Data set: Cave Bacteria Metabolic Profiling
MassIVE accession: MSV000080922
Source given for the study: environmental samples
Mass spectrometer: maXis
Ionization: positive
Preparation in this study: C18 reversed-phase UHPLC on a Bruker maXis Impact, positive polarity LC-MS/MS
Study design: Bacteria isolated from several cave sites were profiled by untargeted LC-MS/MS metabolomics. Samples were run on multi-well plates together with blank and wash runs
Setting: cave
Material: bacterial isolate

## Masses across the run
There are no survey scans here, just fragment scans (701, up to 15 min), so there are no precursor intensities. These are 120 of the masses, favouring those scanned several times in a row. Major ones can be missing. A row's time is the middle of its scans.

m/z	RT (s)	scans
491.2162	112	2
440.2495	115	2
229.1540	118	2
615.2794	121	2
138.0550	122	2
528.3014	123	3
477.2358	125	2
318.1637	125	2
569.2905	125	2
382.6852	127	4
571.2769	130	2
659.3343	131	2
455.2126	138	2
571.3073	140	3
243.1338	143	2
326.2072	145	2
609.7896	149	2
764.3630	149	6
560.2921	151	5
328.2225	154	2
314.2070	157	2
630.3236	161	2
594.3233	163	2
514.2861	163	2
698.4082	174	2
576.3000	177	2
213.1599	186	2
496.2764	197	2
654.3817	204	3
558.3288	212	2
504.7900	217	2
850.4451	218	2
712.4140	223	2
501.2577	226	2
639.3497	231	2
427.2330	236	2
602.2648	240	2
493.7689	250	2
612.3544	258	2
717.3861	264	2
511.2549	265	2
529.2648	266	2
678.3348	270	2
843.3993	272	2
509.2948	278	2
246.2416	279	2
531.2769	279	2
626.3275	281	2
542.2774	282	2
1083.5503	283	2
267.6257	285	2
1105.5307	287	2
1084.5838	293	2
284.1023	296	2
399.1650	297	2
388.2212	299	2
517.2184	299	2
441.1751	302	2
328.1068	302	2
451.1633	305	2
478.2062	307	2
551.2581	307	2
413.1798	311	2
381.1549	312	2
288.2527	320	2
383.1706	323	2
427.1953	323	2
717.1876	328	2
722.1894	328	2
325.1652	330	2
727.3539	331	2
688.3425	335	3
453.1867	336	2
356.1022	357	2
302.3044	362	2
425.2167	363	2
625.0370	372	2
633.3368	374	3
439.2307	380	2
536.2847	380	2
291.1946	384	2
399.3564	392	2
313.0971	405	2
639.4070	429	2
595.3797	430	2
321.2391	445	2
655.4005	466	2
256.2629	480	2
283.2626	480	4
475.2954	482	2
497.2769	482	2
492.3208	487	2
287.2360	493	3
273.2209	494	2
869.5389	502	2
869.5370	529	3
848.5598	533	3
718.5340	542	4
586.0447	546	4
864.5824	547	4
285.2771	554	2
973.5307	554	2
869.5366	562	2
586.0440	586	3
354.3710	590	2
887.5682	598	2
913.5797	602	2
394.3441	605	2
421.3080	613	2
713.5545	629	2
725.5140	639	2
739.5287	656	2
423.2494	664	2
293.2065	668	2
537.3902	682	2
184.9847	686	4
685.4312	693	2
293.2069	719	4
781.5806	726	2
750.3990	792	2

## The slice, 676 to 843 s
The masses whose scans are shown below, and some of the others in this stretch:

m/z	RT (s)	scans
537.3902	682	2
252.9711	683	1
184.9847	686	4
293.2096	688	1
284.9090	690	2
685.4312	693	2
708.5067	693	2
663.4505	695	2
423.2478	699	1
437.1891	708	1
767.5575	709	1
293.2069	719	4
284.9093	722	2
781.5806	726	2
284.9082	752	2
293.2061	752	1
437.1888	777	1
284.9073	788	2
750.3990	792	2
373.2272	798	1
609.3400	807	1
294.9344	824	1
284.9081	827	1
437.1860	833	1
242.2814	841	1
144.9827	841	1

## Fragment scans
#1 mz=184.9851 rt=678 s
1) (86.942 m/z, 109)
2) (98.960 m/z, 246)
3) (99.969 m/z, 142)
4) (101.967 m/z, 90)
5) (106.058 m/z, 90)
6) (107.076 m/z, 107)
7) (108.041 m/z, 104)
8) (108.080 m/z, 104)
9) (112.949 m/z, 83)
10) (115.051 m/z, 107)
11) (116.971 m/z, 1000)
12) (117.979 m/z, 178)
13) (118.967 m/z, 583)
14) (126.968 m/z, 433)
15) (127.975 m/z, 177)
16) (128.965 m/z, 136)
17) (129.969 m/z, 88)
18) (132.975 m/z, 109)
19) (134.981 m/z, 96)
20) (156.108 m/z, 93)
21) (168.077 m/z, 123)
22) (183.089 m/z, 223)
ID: Likely inorganic or metal-containing ion. A better scan would help confirm this.

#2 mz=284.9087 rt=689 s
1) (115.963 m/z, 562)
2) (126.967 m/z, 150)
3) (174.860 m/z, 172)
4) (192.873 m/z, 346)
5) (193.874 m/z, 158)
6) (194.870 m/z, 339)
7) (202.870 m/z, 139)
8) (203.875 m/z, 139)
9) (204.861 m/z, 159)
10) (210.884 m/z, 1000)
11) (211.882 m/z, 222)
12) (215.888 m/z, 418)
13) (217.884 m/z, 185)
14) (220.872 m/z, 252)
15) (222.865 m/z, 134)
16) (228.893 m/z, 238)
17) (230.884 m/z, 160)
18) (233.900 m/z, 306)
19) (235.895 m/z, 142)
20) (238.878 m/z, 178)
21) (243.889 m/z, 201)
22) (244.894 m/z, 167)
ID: Likely inorganic or metal-containing ion.

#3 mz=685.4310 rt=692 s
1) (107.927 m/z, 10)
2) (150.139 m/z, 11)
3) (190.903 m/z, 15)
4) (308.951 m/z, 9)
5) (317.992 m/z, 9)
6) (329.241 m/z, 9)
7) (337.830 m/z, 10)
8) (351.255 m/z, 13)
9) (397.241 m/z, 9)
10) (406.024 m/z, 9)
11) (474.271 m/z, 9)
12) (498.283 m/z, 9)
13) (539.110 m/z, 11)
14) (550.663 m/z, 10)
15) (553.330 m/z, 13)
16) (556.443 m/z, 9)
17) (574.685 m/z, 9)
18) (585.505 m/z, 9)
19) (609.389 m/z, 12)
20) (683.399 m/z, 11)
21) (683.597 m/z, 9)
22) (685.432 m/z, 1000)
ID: Ion formula probably C42H63NaO4P+. This ion alone may not settle the call.

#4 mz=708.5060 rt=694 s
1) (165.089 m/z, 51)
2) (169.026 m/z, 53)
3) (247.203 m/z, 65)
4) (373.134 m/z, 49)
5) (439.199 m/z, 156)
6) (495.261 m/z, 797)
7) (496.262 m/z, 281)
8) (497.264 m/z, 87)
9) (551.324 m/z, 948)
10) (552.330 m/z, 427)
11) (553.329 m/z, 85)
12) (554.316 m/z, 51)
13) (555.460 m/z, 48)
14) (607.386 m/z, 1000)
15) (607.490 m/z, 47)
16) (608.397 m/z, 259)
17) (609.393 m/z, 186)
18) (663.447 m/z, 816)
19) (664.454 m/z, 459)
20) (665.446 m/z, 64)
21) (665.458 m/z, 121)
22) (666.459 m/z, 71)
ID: Precursor loses C2H7N to 663.447. Ranked ion formulas (unconfirmed): C40H70NO9+ 0.21. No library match.

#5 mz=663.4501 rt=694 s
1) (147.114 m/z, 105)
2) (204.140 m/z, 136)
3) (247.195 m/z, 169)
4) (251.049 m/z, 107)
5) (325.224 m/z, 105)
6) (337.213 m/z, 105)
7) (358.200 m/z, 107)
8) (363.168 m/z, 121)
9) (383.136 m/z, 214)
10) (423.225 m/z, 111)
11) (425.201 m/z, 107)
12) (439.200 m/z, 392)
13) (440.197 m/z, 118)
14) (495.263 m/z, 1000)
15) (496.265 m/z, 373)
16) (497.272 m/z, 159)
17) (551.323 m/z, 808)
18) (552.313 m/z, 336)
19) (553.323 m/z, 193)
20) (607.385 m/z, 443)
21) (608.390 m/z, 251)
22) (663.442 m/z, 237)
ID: Composition C42H64O4P+; not identified further. Likely class: Organic phosphoric acids and derivatives.
Structure candidates for C42H63O4P [M+H]+, most likely first: 18% Tris(2,4-di-tert-butylphenyl)phosphate, CC(C)(C)c1ccc(OP(=O)(Oc2ccc(C(C)(C)C)cc2C(C)(C)C)Oc2ccc(C(C)(C)C)cc2C(C)(C)C)c(C(C)(C)C)c1; 82% other
Assigned peaks: 439.200 C26H32O4P+; 495.263 C30H40O4P+ loss of C12H24; 551.323 C34H48O4P+ loss of C8H16; 607.385 C38H56O4P+ loss of C4H8

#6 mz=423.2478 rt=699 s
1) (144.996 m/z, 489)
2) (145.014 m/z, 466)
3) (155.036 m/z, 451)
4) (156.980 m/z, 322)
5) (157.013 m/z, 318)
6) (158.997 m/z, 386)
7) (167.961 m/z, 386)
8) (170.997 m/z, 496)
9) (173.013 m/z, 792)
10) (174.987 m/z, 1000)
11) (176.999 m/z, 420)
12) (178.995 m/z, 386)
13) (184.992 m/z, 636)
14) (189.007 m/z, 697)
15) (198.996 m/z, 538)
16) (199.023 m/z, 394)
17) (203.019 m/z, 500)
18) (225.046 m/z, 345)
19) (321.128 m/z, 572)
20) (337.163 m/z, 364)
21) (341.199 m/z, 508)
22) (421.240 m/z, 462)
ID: Formula: undetermined. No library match.

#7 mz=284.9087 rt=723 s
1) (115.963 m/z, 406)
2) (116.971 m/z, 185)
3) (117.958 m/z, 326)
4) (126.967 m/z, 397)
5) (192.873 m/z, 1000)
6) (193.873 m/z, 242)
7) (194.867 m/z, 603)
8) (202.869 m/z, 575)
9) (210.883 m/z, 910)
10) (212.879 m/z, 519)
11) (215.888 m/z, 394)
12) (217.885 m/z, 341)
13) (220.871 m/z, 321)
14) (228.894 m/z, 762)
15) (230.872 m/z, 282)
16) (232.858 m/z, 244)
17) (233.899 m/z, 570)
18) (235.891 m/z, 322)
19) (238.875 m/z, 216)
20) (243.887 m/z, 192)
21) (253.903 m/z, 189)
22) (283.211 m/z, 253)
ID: Likely inorganic or metal-containing ion. A better scan would help confirm this.

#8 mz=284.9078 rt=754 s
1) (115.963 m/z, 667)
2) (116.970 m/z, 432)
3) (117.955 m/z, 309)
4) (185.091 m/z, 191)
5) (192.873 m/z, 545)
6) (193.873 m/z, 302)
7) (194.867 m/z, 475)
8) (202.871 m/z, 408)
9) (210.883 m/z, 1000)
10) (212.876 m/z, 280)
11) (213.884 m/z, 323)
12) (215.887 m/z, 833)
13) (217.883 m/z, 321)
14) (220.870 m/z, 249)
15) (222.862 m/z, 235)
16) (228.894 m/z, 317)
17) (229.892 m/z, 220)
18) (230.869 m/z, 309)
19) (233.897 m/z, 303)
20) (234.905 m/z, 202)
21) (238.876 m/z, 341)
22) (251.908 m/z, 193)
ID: Likely inorganic or metal-containing ion.

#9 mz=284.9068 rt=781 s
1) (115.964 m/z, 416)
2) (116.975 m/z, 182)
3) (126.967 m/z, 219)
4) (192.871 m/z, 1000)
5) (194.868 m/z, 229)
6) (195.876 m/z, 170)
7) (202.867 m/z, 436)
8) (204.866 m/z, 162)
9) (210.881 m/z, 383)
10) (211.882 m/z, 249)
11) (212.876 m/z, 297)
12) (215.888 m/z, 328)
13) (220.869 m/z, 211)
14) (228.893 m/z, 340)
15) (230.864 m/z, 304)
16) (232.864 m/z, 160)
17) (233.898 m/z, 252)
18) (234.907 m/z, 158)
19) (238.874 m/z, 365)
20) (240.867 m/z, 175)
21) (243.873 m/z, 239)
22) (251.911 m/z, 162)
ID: Likely inorganic or metal-containing ion.

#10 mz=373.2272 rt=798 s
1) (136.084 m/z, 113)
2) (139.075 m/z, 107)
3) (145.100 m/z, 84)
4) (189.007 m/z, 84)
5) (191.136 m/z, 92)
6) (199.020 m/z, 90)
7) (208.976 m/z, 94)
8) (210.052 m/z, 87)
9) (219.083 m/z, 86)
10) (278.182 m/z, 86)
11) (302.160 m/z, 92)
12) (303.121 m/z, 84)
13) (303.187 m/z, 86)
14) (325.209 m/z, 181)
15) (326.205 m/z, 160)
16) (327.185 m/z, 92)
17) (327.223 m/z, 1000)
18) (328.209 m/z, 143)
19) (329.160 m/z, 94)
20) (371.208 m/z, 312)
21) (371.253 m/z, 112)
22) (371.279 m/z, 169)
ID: Precursor loses CH3NO to 328.209, CH2O2 to 327.223. Ranked ion formulas (unconfirmed): C17H33N4O3S+ 0.15. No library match.

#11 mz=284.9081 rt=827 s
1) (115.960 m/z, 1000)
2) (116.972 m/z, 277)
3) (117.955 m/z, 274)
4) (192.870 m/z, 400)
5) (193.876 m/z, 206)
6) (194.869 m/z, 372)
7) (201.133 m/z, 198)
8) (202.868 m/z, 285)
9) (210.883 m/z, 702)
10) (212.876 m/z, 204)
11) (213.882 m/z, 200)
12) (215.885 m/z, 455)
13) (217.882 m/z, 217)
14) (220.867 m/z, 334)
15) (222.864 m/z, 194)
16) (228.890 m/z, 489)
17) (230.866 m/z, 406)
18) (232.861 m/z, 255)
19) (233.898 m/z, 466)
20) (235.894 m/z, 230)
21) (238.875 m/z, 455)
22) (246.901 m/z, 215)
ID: Likely inorganic or metal-containing ion. A better scan would help confirm this.

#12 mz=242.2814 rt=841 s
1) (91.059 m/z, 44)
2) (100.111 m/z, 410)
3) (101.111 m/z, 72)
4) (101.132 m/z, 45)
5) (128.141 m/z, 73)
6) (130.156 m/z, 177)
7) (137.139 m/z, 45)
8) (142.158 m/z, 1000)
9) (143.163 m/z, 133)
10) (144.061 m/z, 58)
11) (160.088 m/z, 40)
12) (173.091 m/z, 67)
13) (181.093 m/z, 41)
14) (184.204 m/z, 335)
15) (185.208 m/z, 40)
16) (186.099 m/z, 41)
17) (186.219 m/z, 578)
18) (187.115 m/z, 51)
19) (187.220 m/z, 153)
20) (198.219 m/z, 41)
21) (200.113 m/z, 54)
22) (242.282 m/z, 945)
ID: Composition C16H36N+; not identified further. Likely class: Organonitrogen compounds. A better scan would help confirm this.
Assigned peaks: 100.111 C6H14N+ loss of C10H22; 101.132 C7H17+ loss of C9H19N; 142.158 C9H20N+ loss of C7H16; 242.282 precursor

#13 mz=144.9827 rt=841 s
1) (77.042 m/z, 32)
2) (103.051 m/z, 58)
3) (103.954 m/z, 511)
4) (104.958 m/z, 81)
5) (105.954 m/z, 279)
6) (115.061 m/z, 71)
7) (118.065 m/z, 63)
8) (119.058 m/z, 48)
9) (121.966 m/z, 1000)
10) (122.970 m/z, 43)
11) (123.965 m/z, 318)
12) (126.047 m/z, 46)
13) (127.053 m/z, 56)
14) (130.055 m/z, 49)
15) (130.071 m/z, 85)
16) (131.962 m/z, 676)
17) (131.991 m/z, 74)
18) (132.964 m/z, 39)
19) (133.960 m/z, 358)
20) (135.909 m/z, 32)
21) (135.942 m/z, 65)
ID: Likely inorganic or metal-containing ion.

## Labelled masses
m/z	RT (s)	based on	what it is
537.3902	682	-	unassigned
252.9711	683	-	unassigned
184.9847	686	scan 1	probably an inorganic or metal-containing ion
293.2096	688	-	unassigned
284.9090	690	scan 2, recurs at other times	probably an inorganic or metal-containing ion (perhaps background, or a peak's tail)
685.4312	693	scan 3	tentatively C42H63NaO4P+
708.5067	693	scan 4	unassigned
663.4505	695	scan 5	C42H64O4P+
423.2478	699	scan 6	unassigned
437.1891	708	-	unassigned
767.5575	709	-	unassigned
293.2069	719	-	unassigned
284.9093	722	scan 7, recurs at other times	probably an inorganic or metal-containing ion (perhaps background, or a peak's tail)
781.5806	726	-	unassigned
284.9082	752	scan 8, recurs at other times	probably an inorganic or metal-containing ion (perhaps background, or a peak's tail)
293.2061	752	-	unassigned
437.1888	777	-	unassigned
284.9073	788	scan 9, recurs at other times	probably an inorganic or metal-containing ion (perhaps background, or a peak's tail)
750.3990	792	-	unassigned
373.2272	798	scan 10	unassigned
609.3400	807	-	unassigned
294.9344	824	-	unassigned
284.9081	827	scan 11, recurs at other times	probably an inorganic or metal-containing ion (perhaps background, or a peak's tail)
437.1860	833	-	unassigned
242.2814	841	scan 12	probably C16H36N+
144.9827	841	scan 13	probably an inorganic or metal-containing ion